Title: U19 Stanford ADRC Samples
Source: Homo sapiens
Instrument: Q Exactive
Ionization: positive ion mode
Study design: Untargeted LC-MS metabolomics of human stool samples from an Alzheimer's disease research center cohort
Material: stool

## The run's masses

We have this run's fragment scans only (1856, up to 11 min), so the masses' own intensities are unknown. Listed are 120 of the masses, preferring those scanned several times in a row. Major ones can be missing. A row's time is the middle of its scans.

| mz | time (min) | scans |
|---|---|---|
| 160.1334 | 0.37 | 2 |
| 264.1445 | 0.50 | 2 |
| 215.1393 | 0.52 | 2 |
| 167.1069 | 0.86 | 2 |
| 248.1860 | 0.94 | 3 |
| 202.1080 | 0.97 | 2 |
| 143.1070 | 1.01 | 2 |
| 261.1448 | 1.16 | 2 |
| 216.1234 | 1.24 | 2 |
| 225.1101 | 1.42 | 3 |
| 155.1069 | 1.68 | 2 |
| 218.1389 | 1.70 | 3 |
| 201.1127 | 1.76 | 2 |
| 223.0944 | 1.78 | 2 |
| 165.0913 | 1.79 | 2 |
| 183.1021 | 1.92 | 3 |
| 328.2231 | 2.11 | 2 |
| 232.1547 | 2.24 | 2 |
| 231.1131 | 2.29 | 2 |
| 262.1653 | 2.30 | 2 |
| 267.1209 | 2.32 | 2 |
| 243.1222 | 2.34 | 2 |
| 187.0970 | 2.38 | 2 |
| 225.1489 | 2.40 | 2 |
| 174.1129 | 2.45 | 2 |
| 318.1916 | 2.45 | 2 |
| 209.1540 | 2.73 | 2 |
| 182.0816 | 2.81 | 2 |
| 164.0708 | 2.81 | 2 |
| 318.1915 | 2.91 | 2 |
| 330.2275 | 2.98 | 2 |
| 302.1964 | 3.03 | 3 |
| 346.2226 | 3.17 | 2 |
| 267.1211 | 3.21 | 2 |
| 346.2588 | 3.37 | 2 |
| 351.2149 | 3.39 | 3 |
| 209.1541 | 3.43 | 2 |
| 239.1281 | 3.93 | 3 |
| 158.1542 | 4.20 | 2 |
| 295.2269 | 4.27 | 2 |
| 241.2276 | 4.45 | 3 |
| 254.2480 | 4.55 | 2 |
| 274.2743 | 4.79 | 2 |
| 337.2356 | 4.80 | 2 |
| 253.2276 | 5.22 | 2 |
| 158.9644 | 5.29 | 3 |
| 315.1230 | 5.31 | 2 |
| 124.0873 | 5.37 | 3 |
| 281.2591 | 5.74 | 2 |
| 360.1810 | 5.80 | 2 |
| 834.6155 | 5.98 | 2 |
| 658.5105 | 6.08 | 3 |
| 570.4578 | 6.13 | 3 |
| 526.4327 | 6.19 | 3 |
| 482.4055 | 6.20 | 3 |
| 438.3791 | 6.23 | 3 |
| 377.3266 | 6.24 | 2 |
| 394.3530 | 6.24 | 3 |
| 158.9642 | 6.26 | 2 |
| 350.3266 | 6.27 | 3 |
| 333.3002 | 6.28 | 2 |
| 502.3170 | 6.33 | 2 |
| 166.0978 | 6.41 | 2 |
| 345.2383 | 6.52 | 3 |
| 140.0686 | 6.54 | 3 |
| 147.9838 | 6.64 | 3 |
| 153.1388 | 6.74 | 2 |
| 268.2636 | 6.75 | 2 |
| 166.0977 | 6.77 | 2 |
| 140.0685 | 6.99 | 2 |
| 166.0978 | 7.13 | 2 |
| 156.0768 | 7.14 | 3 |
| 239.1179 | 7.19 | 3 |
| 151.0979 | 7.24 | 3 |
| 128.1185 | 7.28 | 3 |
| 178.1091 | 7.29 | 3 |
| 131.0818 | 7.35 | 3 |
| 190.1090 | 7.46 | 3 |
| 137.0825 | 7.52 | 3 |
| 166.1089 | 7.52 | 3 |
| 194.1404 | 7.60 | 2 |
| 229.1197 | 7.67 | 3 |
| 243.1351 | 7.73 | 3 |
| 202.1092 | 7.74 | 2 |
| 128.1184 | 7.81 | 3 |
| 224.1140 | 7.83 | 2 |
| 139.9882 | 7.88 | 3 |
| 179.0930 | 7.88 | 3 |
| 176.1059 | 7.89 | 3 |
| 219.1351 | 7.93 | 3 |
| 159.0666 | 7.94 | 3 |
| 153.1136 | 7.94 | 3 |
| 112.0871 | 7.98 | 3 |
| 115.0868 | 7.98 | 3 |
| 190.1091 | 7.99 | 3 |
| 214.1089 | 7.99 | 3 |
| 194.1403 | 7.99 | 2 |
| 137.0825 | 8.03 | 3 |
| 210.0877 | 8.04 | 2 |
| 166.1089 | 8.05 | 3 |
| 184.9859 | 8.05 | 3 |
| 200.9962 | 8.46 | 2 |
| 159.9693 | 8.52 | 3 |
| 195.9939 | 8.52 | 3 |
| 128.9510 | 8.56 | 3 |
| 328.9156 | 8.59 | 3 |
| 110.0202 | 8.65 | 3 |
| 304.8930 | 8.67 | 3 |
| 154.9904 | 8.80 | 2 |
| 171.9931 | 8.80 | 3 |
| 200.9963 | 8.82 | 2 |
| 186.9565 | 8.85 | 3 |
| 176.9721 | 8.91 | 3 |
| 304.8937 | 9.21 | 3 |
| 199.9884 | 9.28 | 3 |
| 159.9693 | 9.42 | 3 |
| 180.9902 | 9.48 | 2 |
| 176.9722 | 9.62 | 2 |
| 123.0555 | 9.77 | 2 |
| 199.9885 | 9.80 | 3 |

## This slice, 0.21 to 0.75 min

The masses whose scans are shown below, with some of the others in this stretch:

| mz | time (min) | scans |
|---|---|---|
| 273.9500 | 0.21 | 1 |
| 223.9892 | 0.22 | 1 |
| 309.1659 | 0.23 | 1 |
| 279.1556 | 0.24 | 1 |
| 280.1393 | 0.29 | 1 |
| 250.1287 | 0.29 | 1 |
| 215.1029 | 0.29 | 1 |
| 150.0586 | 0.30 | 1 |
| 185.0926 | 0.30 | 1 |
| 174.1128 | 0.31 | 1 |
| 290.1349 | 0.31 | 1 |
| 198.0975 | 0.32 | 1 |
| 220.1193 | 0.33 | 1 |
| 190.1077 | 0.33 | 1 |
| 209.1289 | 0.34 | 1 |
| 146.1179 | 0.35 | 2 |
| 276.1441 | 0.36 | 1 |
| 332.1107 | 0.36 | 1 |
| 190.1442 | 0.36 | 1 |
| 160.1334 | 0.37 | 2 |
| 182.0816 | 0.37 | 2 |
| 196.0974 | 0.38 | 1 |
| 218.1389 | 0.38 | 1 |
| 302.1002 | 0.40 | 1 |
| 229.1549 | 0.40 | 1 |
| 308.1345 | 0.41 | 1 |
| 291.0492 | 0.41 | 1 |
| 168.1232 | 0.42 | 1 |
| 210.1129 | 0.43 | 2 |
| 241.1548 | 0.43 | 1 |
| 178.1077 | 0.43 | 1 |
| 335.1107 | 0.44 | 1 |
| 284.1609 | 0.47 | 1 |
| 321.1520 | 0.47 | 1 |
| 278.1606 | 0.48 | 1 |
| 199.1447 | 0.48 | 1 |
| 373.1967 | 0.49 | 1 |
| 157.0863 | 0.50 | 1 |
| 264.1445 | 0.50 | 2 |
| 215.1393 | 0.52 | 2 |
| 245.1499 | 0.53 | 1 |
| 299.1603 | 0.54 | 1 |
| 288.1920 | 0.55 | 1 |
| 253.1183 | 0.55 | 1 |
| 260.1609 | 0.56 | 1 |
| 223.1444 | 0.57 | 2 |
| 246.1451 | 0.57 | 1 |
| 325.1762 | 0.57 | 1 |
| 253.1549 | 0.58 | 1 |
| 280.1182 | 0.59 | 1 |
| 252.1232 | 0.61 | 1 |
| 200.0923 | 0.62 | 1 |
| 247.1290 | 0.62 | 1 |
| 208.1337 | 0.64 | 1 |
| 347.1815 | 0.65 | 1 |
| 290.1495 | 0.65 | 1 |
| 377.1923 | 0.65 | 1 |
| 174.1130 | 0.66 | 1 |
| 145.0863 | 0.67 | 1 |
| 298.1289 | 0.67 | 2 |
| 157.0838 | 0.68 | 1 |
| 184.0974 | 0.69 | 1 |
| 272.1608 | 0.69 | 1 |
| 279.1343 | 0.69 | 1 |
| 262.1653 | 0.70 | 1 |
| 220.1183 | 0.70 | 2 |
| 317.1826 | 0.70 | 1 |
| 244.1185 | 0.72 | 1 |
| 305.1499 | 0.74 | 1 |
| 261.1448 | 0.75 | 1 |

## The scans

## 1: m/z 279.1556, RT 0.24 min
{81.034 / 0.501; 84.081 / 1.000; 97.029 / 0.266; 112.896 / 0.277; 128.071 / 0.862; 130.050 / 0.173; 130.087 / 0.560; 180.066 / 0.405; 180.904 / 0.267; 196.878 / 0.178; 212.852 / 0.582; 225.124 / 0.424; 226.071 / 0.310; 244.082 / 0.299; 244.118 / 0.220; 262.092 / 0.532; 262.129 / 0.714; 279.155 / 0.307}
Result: Likely formula C11H22N2O6 ([M+H]+, ion C11H23N2O6+). Confidence 0.97. Class: Carboxylic acids and derivatives.
Possible structures for C11H22N2O6 [M+H]+ (probability): NC(CCCCNCC(=O)C(O)C(O)CO)C(=O)O: 32%; NC(CCCCNCC1(O)OCC(O)C1O)C(=O)O: 10%; none of these: 58%
Assigned peaks: 81.034 = C5H5O+; 84.081 = C5H10N+; 97.029 = C5H5O2+; 128.071 = C6H10NO2+; 130.050 = C5H8NO3+; 130.087 = C6H12NO2+; 180.066 = C9H10NO3+; 225.124 = C11H17N2O3+ (loss of 3 H2O); 244.118 = C11H18NO5+ (loss of H2O + NH3); 262.129 = C11H20NO6+ (loss of NH3); 279.155 = C11H23N2O6+ (precursor)

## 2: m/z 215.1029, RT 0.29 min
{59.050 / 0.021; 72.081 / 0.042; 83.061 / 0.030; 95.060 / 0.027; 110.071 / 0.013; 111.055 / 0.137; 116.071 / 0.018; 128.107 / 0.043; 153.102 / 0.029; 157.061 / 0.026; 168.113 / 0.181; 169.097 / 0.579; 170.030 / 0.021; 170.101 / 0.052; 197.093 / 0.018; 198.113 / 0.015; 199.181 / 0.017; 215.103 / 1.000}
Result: Likely formula C9H14N2O4 ([M+H]+, ion C9H15N2O4+). Confidence 0.95.
Assigned peaks: 72.081 = C4H10N+; 83.061 = C4H7N2+; 95.060 = C5H7N2+; 111.055 = C5H7N2O+; 128.107 = C7H14NO+ (loss of C2HNO3); 153.102 = C8H13N2O+ (loss of CH2O3); 157.061 = C6H9N2O3+ (loss of C3H6O); 169.097 = C8H13N2O2+ (loss of CH2O2); 215.103 = C9H15N2O4+ (precursor)

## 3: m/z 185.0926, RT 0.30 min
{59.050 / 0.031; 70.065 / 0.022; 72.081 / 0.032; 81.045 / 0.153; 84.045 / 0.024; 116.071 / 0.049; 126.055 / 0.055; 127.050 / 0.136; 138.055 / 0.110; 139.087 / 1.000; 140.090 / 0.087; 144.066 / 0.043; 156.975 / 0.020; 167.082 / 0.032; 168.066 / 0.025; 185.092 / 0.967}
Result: Likely formula C8H12N2O3 ([M+H]+, ion C8H13N2O3+). Confidence 0.91.
Assigned peaks: 81.045 = C4H5N2+; 116.071 = C5H10NO2+ (loss of C3H3NO); 126.055 = C6H8NO2+ (loss of C2H5NO); 127.050 = C5H7N2O2+ (loss of C3H6O); 138.055 = C7H8NO2+ (loss of CH5NO); 139.087 = C7H11N2O+ (loss of CH2O2); 144.066 = C6H10NO3+ (loss of C2H3N); 185.092 = C8H13N2O3+ (precursor)

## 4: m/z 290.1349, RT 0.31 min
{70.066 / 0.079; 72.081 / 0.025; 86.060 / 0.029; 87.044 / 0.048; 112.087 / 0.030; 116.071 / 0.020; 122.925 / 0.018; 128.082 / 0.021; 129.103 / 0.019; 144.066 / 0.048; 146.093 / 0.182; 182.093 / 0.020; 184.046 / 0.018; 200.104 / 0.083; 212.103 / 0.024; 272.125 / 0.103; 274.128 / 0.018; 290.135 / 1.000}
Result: Ion formula C11H20N3O6+; adduct and structure open. Confidence 0.93.
Assigned peaks: 70.066 = C4H8N+; 72.081 = C4H10N+; 86.060 = C4H8NO+; 87.044 = C4H7O2+; 112.087 = C5H10N3+; 116.071 = C5H10NO2+; 128.082 = C5H10N3O+; 129.103 = C6H13N2O+; 144.066 = C6H10NO3+; 146.093 = C5H12N3O2+; 182.093 = C8H12N3O2+; 200.104 = C8H14N3O3+ (loss of C3H6O3); 212.103 = C9H14N3O3+ (loss of C2H6O3); 272.125 = C11H18N3O5+ (loss of H2O); 290.135 = C11H20N3O6+ (precursor)

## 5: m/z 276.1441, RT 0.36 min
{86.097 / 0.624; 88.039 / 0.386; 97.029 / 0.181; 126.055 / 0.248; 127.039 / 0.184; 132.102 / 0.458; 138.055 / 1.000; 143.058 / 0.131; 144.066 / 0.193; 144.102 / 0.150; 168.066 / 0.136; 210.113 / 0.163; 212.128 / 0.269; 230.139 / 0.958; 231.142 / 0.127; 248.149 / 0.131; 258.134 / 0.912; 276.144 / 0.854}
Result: Ion formula C12H22NO6+; adduct and structure open. Confidence 1.00. Class: Carboxylic acids and derivatives.
Possible structures for C12H23NO7 [M+H-H2O]+ (probability): CC(C)CC(NC(C=O)C(O)C(O)C(O)CO)C(=O)O: 25%; CC(C)CC(NCC(=O)C(O)C(O)C(O)CO)C(=O)O: 6%; none of these: 69%
Assigned peaks: 86.097 = C5H12N+; 88.039 = C3H6NO2+; 97.029 = C5H5O2+; 126.055 = C6H8NO2+; 127.039 = C6H7O3+; 132.102 = C6H14NO2+; 138.055 = C7H8NO2+; 144.066 = C6H10NO3+; 144.102 = C7H14NO2+; 210.113 = C11H16NO3+; 212.128 = C11H18NO3+ (loss of CH2O2 + H2O); 230.139 = C11H20NO4+ (loss of CH2O2); 248.149 = C11H22NO5+ (loss of CO); 258.134 = C12H20NO5+ (loss of H2O); 276.144 = C12H22NO6+ (precursor)

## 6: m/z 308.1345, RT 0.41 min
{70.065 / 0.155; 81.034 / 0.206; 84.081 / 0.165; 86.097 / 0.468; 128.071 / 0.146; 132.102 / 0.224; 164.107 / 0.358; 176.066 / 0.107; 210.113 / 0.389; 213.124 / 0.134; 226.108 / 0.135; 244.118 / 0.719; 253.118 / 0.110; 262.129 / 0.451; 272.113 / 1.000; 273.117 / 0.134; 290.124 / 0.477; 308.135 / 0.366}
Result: Likely formula C12H21NO8 ([M+H]+, ion C12H22NO8+). Confidence 0.97. Class: Carboxylic acids and derivatives.
Possible structures for C12H21NO8 [M+H]+ (probability): CC(C)CC(NC(=O)C1OC(O)C(O)C(O)C1O)C(=O)O (in silico): 14%; CCC(C)C(NC(=O)C1OC(O)C(O)C(O)C1O)C(=O)O (in silico): 3%; none of these: 83%
Assigned peaks: 70.065 = C4H8N+; 81.034 = C5H5O+; 84.081 = C5H10N+; 86.097 = C5H12N+; 128.071 = C6H10NO2+; 132.102 = C6H14NO2+; 164.107 = C10H14NO+; 210.113 = C11H16NO3+; 226.108 = C11H16NO4+; 244.118 = C11H18NO5+ (loss of CH2O2 + H2O); 262.129 = C11H20NO6+ (loss of CH2O2); 272.113 = C12H18NO6+ (loss of 2 H2O); 290.124 = C12H20NO7+ (loss of H2O); 308.135 = C12H22NO8+ (precursor)

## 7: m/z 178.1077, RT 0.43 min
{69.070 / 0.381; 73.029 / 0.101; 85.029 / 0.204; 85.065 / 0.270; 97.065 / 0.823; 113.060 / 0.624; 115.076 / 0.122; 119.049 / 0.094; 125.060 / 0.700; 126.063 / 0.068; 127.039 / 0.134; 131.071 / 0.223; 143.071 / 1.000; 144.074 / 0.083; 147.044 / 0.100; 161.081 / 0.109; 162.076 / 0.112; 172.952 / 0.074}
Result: Likely formula C7H12O4 ([M+NH4]+, ion C7H16NO4+). Confidence 0.97.
Assigned peaks: 69.070 = C5H9+; 73.029 = C3H5O2+; 85.029 = C4H5O2+; 85.065 = C5H9O+ (loss of C2H7NO3); 97.065 = C6H9O+; 113.060 = C6H9O2+; 115.076 = C6H11O2+ (loss of CH5NO2); 125.060 = C7H9O2+ (loss of 2 H2O + NH3); 131.071 = C6H11O3+ (loss of CH5NO); 143.071 = C7H11O3+ (loss of H2O + NH3); 161.081 = C7H13O4+ (loss of NH3); 162.076 = C6H12NO4+ (loss of CH4)

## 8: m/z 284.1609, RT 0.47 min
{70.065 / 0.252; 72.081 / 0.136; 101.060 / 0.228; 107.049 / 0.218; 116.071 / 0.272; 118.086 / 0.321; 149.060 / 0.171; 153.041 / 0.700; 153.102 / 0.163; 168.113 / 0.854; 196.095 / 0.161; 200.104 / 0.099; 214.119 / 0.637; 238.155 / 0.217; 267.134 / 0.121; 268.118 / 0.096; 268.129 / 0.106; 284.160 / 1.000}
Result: Likely formula C13H21N3O4 ([M+H]+, ion C13H22N3O4+). Confidence 0.84.
Assigned peaks: 70.065 = C4H8N+; 72.081 = C4H10N+; 101.060 = C5H9O2+; 107.049 = C7H7O+; 116.071 = C5H10NO2+; 118.086 = C5H12NO2+; 149.060 = C9H9O2+; 153.102 = C8H13N2O+; 168.113 = C8H14N3O+; 200.104 = C8H14N3O3+ (loss of C5H8O); 214.119 = C9H16N3O3+ (loss of C4H6O); 238.155 = C12H20N3O2+ (loss of CH2O2); 267.134 = C13H19N2O4+ (loss of NH3); 268.129 = C12H18N3O4+ (loss of CH4); 284.160 = C13H22N3O4+ (precursor)

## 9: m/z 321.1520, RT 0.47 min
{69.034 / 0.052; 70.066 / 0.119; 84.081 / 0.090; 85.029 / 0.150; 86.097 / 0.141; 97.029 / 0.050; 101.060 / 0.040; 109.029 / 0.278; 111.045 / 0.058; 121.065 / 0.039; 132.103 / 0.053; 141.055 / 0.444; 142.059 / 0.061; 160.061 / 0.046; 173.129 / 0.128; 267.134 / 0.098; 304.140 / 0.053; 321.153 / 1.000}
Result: Small ions: 173.129 C8H17N2O2+, 141.055 C7H9O3+, 132.103 C6H14NO2+, 121.065 C8H9O+, 111.045 C6H7O2+, 109.029 C6H5O2+, 101.060 C5H9O2+, 97.029 C5H5O2+, 86.097 C5H12N+, 85.029 C4H5O2+, 84.081 C5H10N+, 70.066 C4H8N+, 69.034 C4H5O+. Often a marker: 86.097 (leucine or isoleucine immonium), 84.081 (lysine or pipecolate immonium), 70.066 (proline immonium); isomers are possible.

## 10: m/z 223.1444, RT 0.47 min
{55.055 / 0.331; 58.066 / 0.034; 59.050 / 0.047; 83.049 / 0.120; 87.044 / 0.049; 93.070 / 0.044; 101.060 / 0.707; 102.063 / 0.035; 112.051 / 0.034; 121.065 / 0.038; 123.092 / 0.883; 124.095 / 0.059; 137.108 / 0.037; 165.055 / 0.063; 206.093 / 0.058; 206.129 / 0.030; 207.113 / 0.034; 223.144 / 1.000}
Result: Ion formula C12H19N2O2+; adduct and structure open. Confidence 0.96.
Assigned peaks: 55.055 = C4H7+; 59.050 = C3H7O+; 83.049 = C5H7O+; 87.044 = C4H7O2+; 93.070 = C7H9+; 101.060 = C5H9O2+; 121.065 = C8H9O+; 123.092 = C7H11N2+; 137.108 = C8H13N2+ (loss of C4H6O2); 223.144 = C12H19N2O2+ (precursor)

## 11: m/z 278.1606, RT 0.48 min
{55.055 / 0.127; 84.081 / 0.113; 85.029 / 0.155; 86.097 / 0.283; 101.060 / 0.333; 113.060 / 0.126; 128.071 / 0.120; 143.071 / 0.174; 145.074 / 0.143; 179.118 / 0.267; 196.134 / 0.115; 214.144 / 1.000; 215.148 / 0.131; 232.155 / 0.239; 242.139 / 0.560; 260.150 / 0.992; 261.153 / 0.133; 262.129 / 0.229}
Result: Likely formula C12H23NO6 ([M+H]+, ion C12H24NO6+). Confidence 0.87.
Assigned peaks: 55.055 = C4H7+; 84.081 = C5H10N+; 85.029 = C4H5O2+; 86.097 = C5H12N+; 101.060 = C5H9O2+; 113.060 = C6H9O2+; 128.071 = C6H10NO2+; 143.071 = C7H11O3+; 196.134 = C11H18NO2+; 214.144 = C11H20NO3+ (loss of CH2O2 + H2O); 232.155 = C11H22NO4+ (loss of CH2O2); 242.139 = C12H20NO4+ (loss of 2 H2O); 260.150 = C12H22NO5+ (loss of H2O); 262.129 = C11H20NO6+ (loss of CH4)

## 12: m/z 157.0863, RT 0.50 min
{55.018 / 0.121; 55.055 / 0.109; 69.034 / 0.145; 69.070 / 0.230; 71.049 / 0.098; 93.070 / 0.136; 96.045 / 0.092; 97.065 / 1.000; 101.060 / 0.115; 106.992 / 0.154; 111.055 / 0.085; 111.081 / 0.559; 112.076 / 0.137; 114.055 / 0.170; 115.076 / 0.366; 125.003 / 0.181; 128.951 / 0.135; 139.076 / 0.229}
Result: Ion formula C8H13O3+; adduct and structure open. Confidence 0.99.
Assigned peaks: 55.018 = C3H3O+; 55.055 = C4H7+; 69.034 = C4H5O+ (loss of C4H8O2); 69.070 = C5H9+ (loss of C3H4O3); 71.049 = C4H7O+ (loss of C4H6O2); 93.070 = C7H9+ (loss of CH2O2 + H2O); 97.065 = C6H9O+ (loss of C2H4O2); 101.060 = C5H9O2+ (loss of C3H4O); 111.081 = C7H11O+ (loss of CH2O2); 115.076 = C6H11O2+ (loss of C2H2O); 139.076 = C8H11O2+ (loss of H2O)

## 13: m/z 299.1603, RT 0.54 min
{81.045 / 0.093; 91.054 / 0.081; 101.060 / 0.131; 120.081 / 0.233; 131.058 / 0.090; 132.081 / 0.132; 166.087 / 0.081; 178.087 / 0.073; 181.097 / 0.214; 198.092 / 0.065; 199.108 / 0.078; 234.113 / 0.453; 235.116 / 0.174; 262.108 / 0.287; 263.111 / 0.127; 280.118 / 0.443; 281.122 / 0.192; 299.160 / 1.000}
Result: Ion formula C14H23N2O5+; adduct and structure open. This ion alone may not settle the call. Confidence 0.91.
Assigned peaks: 81.045 = C4H5N2+; 91.054 = C7H7+; 101.060 = C5H9O2+; 120.081 = C8H10N+; 132.081 = C9H10N+; 166.087 = C9H12NO2+; 178.087 = C10H12NO2+; 181.097 = C9H13N2O2+; 198.092 = C13H12NO+; 199.108 = C9H15N2O3+; 234.113 = C13H16NO3+; 299.160 = C14H23N2O5+ (precursor)

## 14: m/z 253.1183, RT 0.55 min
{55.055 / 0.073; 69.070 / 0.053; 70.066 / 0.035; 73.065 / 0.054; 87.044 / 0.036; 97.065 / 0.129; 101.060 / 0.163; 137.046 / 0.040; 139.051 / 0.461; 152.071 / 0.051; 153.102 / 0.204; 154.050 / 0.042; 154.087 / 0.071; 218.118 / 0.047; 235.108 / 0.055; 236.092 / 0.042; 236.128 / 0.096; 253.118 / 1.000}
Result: Likely formula C12H16N2O4 ([M+H]+, ion C12H17N2O4+). Confidence 0.74.
Assigned peaks: 55.055 = C4H7+; 69.070 = C5H9+; 70.066 = C4H8N+; 73.065 = C4H9O+; 87.044 = C4H7O2+; 97.065 = C6H9O+; 101.060 = C5H9O2+; 139.051 = C6H7N2O2+; 152.071 = C8H10NO2+; 153.102 = C8H13N2O+; 154.050 = C7H8NO3+ (loss of C5H9NO); 154.087 = C8H12NO2+ (loss of C4H5NO2); 235.108 = C12H15N2O3+ (loss of H2O); 236.092 = C12H14NO4+ (loss of NH3); 253.118 = C12H17N2O4+ (precursor)

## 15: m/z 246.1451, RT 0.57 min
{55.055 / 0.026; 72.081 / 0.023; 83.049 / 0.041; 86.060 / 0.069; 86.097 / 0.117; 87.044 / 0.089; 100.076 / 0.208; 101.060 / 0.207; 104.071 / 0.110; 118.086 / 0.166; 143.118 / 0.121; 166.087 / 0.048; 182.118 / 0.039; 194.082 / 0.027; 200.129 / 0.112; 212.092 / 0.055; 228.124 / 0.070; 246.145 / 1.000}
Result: Likely formula C10H19N3O4 ([M+H]+, ion C10H20N3O4+). Confidence 0.95. Class: Carboxylic acids and derivatives.
Possible structures for C10H19N3O4 [M+H]+ (probability): Asparaginyl-Isoleucine, CCC(C)C(NC(=O)C(N)CC(N)=O)C(=O)O: 6%; Asn-Leu, CC(C)CC(NC(=O)C(N)CC(N)=O)C(=O)O: 5%; none of these: 89%
Assigned peaks: 55.055 = C4H7+; 72.081 = C4H10N+; 83.049 = C5H7O+; 86.060 = C4H8NO+; 86.097 = C5H12N+; 87.044 = C4H7O2+; 100.076 = C5H10NO+; 101.060 = C5H9O2+; 104.071 = C4H10NO2+; 118.086 = C5H12NO2+; 143.118 = C7H15N2O+; 166.087 = C9H12NO2+; 246.145 = C10H20N3O4+ (precursor)

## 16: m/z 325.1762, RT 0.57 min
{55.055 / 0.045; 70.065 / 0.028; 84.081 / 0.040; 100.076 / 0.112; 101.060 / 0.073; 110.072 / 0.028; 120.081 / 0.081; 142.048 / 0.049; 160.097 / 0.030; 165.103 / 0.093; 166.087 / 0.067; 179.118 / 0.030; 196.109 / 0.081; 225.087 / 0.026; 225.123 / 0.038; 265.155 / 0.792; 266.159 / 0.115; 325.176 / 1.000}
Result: Tentative composition C16H25N2O5+. A better scan would help confirm this. Confidence 0.85.
Assigned peaks: 55.055 = C4H7+; 84.081 = C5H10N+; 100.076 = C5H10NO+; 101.060 = C5H9O2+; 120.081 = C8H10N+; 165.103 = C9H13N2O+; 166.087 = C9H12NO2+; 225.123 = C11H17N2O3+; 265.155 = C14H21N2O3+ (loss of C2H4O2); 325.176 = C16H25N2O5+ (precursor)

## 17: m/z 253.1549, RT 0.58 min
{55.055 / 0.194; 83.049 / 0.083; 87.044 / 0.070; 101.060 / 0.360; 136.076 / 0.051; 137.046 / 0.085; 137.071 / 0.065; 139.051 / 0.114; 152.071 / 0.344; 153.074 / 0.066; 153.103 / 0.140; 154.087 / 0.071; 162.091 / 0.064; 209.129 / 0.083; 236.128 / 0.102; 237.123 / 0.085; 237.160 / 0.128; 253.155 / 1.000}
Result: Tentative composition C13H21N2O3+. Confidence 0.81.
Assigned peaks: 55.055 = C4H7+; 83.049 = C5H7O+; 87.044 = C4H7O2+; 101.060 = C5H9O2+; 136.076 = C8H10NO+; 137.071 = C7H9N2O+; 139.051 = C6H7N2O2+; 152.071 = C8H10NO2+; 153.103 = C8H13N2O+; 154.087 = C8H12NO2+ (loss of C5H9NO); 162.091 = C10H12NO+ (loss of C3H9NO2); 209.129 = C11H17N2O2+ (loss of C2H4O); 236.128 = C13H18NO3+ (loss of NH3); 237.123 = C12H17N2O3+ (loss of CH4); 253.155 = C13H21N2O3+ (precursor)

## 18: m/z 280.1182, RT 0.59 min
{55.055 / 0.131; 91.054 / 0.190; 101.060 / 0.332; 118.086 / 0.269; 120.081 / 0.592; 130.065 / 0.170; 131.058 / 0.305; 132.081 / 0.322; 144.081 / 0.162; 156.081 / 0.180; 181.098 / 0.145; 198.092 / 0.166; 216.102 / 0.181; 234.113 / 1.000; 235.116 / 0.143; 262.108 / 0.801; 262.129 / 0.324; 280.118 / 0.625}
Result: Ion formula C14H18NO5+; adduct and structure open. Confidence 0.99. Class: Carboxylic acids and derivatives.
Assigned peaks: 55.055 = C4H7+; 91.054 = C7H7+; 101.060 = C5H9O2+; 118.086 = C5H12NO2+; 120.081 = C8H10N+; 130.065 = C9H8N+; 132.081 = C9H10N+; 144.081 = C10H10N+; 156.081 = C11H10N+; 198.092 = C13H12NO+; 216.102 = C13H14NO2+ (loss of CH2O2 + H2O); 234.113 = C13H16NO3+ (loss of CH2O2); 262.108 = C14H16NO4+ (loss of H2O); 280.118 = C14H18NO5+ (precursor)

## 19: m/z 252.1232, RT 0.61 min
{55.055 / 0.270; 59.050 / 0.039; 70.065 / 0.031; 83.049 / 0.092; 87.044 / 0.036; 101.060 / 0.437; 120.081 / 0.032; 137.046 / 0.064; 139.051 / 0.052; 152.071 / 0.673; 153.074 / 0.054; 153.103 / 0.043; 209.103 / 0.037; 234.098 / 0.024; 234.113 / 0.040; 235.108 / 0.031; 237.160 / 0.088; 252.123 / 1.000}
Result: Ion formula C13H18NO4+; adduct and structure open. Confidence 1.00.
Assigned peaks: 55.055 = C4H7+; 59.050 = C3H7O+; 70.065 = C4H8N+; 83.049 = C5H7O+; 87.044 = C4H7O2+; 101.060 = C5H9O2+; 120.081 = C8H10N+; 152.071 = C8H10NO2+; 234.113 = C13H16NO3+ (loss of H2O); 252.123 = C13H18NO4+ (precursor)

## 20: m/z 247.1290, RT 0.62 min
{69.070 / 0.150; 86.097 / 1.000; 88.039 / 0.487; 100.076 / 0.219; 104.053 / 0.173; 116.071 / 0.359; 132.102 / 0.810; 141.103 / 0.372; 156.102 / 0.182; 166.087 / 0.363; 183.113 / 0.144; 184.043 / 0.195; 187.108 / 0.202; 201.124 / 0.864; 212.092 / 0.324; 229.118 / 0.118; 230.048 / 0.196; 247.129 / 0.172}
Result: Neutral formula C10H18N2O5 ([M+H]+); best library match aspartylleucine, SMILES CC(C)CC(NC(=O)C(N)CC(=O)O)C(=O)O. A positional isomer or stereoisomer could give the same spectrum.
Assigned peaks: 69.070 = C5H9+; 86.097 = C5H12N+; 88.039 = C3H6NO2+; 116.071 = C5H10NO2+; 132.102 = C6H14NO2+; 141.103 = C7H13N2O+; 156.102 = C8H14NO2+ (loss of C2H5NO3); 166.087 = C9H12NO2+; 183.113 = C9H15N2O2+ (loss of CH2O2 + H2O); 187.108 = C8H15N2O3+ (loss of C2H4O2); 201.124 = C9H17N2O3+ (loss of CH2O2); 212.092 = C10H14NO4+ (loss of H2O + NH3); 229.118 = C10H17N2O4+ (loss of H2O); 247.129 = C10H19N2O5+ (precursor)

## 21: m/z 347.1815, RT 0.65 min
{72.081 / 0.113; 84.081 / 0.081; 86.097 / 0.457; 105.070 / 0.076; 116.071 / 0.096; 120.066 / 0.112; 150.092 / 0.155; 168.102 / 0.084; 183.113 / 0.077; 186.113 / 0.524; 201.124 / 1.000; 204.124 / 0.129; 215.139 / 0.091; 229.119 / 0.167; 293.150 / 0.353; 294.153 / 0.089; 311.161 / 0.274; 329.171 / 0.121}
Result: Likely formula C15H26N2O7 ([M+H]+, ion C15H27N2O7+). Confidence 0.71.
Assigned peaks: 72.081 = C4H10N+; 84.081 = C5H10N+; 86.097 = C5H12N+; 105.070 = C8H9+; 116.071 = C5H10NO2+; 120.066 = C4H10NO3+; 150.092 = C9H12NO+; 168.102 = C9H14NO2+; 183.113 = C9H15N2O2+; 186.113 = C9H16NO3+; 201.124 = C9H17N2O3+; 204.124 = C9H18NO4+; 215.139 = C10H19N2O3+; 229.119 = C10H17N2O4+; 293.150 = C15H21N2O4+ (loss of 3 H2O); 311.161 = C15H23N2O5+ (loss of 2 H2O); 329.171 = C15H25N2O6+ (loss of H2O)

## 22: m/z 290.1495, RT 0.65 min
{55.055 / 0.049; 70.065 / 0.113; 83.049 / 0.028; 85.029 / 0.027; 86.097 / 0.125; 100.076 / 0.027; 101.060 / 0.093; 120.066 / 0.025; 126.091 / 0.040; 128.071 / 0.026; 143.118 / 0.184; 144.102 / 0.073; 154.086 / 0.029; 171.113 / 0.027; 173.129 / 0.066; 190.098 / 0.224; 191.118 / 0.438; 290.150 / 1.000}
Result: Small ions: 173.129 C8H17N2O2+, 171.113 C8H15N2O2+, 143.118 C7H15N2O+, 128.071 C6H10NO2+, 120.066 C4H10NO3+, 101.060 C5H9O2+, 100.076 C5H10NO+, 86.097 C5H12N+, 85.029 C4H5O2+, 83.049 C5H7O+, 70.065 C4H8N+, 55.055 C4H7+. Often a marker: 86.097 (leucine or isoleucine immonium), 70.065 (proline immonium); isomers are possible. Formula candidates: C15H20N3O3+, score 0.18.

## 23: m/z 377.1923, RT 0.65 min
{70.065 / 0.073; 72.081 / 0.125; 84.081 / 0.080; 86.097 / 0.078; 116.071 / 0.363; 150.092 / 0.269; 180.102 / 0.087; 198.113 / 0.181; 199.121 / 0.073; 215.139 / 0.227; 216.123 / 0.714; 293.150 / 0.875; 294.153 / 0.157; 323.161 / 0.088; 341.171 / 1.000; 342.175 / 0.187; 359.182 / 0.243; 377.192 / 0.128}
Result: Likely formula C16H28N2O8 ([M+H]+, ion C16H29N2O8+). Confidence 0.90. Class: Carboxylic acids and derivatives.
Possible structures for C16H28N2O8 [M+H]+ (probability): CC(C)C(NCC(=O)C(O)C(O)C(O)CO)C(=O)N1CCCC1C(=O)O (in silico): 9%; CC(C)C(NCC1(O)OC(CO)C(O)C1O)C(=O)N1CCCC1C(=O)O (in silico): 5%; none of these: 86%
Assigned peaks: 70.065 = C4H8N+; 72.081 = C4H10N+; 84.081 = C5H10N+; 86.097 = C5H12N+; 116.071 = C5H10NO2+; 150.092 = C9H12NO+; 180.102 = C10H14NO2+; 198.113 = C10H16NO3+; 215.139 = C10H19N2O3+; 216.123 = C10H18NO4+; 293.150 = C15H21N2O4+; 323.161 = C16H23N2O5+ (loss of 3 H2O); 341.171 = C16H25N2O6+ (loss of 2 H2O); 359.182 = C16H27N2O7+ (loss of H2O); 377.192 = C16H29N2O8+ (precursor)

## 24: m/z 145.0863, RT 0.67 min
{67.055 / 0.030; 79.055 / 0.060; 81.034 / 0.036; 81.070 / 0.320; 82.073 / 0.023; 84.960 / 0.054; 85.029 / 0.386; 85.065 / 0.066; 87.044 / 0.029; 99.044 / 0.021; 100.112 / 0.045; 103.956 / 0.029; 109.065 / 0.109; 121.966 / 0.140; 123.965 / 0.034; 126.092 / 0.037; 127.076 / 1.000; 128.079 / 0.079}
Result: Likely formula C7H12O3 ([M+H]+, ion C7H13O3+). Confidence 0.94.
Possible structures for C7H12O3 [M+H]+ (probability): 3-(oxolan-2-yl)propanoic acid, O=C(O)CCC1CCCO1: 6%; 5-(2-hydroxypropyl)oxolan-2-one, CC(O)CC1CCC(=O)O1: 4%; none of these: 90%
Assigned peaks: 79.055 = C6H7+; 81.070 = C6H9+ (loss of CH2O2 + H2O); 85.029 = C4H5O2+ (loss of C3H8O); 85.065 = C5H9O+ (loss of C2H4O2); 109.065 = C7H9O+ (loss of 2 H2O); 127.076 = C7H11O2+ (loss of H2O)

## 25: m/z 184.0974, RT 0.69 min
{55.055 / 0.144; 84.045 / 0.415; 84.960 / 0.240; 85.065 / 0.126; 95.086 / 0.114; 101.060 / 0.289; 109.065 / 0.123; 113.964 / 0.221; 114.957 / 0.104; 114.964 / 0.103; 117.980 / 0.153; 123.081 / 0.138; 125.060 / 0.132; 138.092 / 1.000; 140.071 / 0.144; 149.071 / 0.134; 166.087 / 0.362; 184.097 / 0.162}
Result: Ion formula C9H14NO3+; adduct and structure open. Confidence 1.00.
Assigned peaks: 55.055 = C4H7+; 84.045 = C4H6NO+; 85.065 = C5H9O+ (loss of C4H5NO2); 95.086 = C7H11+ (loss of C2H3NO3); 101.060 = C5H9O2+ (loss of C4H5NO); 109.065 = C7H9O+ (loss of C2H5NO2); 123.081 = C8H11O+ (loss of CH3NO2); 125.060 = C7H9O2+ (loss of C2H5NO); 138.092 = C8H12NO+ (loss of CH2O2); 140.071 = C7H10NO2+ (loss of C2H4O); 166.087 = C9H12NO2+ (loss of H2O); 184.097 = C9H14NO3+ (precursor)

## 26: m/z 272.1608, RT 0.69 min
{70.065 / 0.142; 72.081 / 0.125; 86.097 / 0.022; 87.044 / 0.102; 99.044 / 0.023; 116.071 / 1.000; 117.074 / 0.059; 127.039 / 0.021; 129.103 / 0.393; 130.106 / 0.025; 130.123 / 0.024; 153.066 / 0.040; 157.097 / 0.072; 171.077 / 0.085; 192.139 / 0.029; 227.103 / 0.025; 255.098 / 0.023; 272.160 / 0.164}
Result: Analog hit: Valylproline | CC(C)C(N)C(=O)N1CCCC1C(=O)O | [M+H]+ | delta +57.0215 | +C2H3NO. (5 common, 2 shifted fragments) That gives C12H21N3O4 ([M+H]+). The link is tentative.
Assigned peaks: 70.065 = C4H8N+; 72.081 = C4H10N+; 86.097 = C5H12N+; 116.071 = C5H10NO2+; 129.103 = C6H13N2O+; 227.103 = C10H15N2O4+ (loss of C2H7N); 272.160 = C12H22N3O4+ (precursor)

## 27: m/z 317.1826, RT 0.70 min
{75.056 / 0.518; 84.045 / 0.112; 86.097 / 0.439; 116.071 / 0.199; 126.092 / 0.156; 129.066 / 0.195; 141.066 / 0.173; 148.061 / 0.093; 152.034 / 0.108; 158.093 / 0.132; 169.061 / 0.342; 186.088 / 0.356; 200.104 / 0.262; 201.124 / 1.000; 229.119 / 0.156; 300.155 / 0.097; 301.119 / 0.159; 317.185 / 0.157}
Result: Likely formula C13H24N4O5 ([M+H]+, ion C13H25N4O5+). Confidence 0.89.
Assigned peaks: 75.056 = C2H7N2O+; 84.045 = C4H6NO+; 86.097 = C5H12N+; 116.071 = C5H10NO2+; 126.092 = C7H12NO+; 129.066 = C5H9N2O2+; 141.066 = C6H9N2O2+; 148.061 = C5H10NO4+; 152.034 = C7H6NO3+; 158.093 = C6H12N3O2+; 169.061 = C7H9N2O3+; 186.088 = C7H12N3O3+; 200.104 = C8H14N3O3+; 201.124 = C9H17N2O3+; 229.119 = C10H17N2O4+ (loss of C3H8N2O); 300.155 = C13H22N3O5+ (loss of NH3); 317.185 = C13H25N4O5+ (precursor)

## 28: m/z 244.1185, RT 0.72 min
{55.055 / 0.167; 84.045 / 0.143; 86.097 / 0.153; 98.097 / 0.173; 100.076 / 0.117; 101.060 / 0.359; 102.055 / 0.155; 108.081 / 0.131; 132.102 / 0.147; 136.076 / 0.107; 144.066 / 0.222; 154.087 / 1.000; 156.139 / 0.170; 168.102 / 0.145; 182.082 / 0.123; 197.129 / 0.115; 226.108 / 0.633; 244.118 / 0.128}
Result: Ion formula C11H18NO5+; adduct and structure open. Confidence 1.00.
Assigned peaks: 55.055 = C4H7+; 84.045 = C4H6NO+; 86.097 = C5H12N+; 98.097 = C6H12N+; 100.076 = C5H10NO+; 101.060 = C5H9O2+; 102.055 = C4H8NO2+; 108.081 = C7H10N+; 132.102 = C6H14NO2+; 136.076 = C8H10NO+; 144.066 = C6H10NO3+; 154.087 = C8H12NO2+ (loss of C3H6O3); 156.139 = C9H18NO+ (loss of C2O4); 168.102 = C9H14NO2+ (loss of C2H4O3); 182.082 = C9H12NO3+ (loss of C2H6O2); 226.108 = C11H16NO4+ (loss of H2O); 244.118 = C11H18NO5+ (precursor)

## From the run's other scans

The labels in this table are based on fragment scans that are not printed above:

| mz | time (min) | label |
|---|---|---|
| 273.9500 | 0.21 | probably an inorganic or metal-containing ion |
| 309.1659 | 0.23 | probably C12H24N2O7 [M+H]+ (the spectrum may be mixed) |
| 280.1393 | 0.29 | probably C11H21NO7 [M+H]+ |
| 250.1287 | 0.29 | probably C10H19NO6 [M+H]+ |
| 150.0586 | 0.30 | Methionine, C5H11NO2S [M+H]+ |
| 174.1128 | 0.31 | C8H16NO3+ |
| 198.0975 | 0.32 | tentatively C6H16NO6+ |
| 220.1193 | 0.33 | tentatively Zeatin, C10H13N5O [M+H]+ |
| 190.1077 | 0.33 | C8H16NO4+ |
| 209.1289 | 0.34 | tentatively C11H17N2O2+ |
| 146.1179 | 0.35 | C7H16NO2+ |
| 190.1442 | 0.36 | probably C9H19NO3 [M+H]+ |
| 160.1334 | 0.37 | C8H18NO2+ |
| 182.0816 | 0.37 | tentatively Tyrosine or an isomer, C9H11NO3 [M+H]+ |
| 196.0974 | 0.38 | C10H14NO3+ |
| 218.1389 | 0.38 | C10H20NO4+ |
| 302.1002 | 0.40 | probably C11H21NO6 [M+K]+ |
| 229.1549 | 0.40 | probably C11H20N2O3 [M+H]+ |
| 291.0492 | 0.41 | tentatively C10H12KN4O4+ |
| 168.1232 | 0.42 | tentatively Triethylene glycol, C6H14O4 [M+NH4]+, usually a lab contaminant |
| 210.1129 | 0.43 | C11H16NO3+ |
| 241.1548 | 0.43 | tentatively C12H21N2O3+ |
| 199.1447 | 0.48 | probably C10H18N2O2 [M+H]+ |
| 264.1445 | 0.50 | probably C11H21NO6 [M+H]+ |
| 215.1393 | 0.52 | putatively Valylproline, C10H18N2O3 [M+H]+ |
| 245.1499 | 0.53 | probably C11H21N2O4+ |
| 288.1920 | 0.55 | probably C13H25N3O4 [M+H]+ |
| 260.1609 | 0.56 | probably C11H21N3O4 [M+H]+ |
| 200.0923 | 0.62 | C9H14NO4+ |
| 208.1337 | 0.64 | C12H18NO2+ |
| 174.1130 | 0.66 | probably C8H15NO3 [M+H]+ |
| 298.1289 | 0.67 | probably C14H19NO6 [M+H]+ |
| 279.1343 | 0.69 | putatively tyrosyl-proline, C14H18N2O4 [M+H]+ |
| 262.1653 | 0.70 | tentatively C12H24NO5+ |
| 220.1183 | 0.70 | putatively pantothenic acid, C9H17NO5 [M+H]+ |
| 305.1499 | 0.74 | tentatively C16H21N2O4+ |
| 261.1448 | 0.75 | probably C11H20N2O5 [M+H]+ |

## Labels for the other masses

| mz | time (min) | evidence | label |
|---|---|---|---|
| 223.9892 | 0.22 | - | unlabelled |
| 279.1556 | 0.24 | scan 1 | probably C11H22N2O6 [M+H]+ |
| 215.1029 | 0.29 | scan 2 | probably C9H14N2O4 [M+H]+ |
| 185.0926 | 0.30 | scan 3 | probably C8H12N2O3 [M+H]+ |
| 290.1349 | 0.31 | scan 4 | C11H20N3O6+ |
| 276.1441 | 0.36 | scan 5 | C12H22NO6+ |
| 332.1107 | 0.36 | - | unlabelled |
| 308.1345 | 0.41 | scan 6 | probably C12H21NO8 [M+H]+ |
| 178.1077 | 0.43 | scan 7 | probably C7H12O4 [M+NH4]+ |
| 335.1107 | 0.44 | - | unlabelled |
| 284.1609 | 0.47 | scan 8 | probably C13H21N3O4 [M+H]+ |
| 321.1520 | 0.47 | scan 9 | unlabelled |
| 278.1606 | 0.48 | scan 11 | probably C12H23NO6 [M+H]+ |
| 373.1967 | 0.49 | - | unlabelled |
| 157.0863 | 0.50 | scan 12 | C8H13O3+ |
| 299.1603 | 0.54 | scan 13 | probably C14H23N2O5+ |
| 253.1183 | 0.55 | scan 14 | probably C12H16N2O4 [M+H]+ |
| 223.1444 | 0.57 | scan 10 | C12H19N2O2+ |
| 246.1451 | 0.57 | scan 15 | probably C10H19N3O4 [M+H]+ |
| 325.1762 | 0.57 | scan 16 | tentatively C16H25N2O5+ |
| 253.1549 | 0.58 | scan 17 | tentatively C13H21N2O3+ |
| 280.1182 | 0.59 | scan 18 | C14H18NO5+ |
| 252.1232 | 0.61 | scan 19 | C13H18NO4+ |
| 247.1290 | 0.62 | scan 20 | putatively aspartylleucine or an isomer, C10H18N2O5 [M+H]+ |
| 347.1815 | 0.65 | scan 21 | probably C15H26N2O7 [M+H]+ |
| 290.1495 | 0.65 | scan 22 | unlabelled |
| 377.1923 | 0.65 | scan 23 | probably C16H28N2O8 [M+H]+ |
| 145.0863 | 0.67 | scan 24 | probably C7H12O3 [M+H]+ |
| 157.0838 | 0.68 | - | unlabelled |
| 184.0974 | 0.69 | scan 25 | C9H14NO3+ |
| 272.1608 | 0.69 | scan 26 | probably C12H21N3O4 [M+H]+ |
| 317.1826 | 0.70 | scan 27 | probably C13H24N4O5 [M+H]+ |
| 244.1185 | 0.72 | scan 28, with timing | probably [M+H-NH3]+ of the molecule that gives 261.1448 (C11H20N2O5) |

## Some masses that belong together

- At 0.75 min, 2 masses probably come from one molecule, C11H20N2O5: 261.1448 [M+H]+ and 244.1185 [M+H-NH3]+.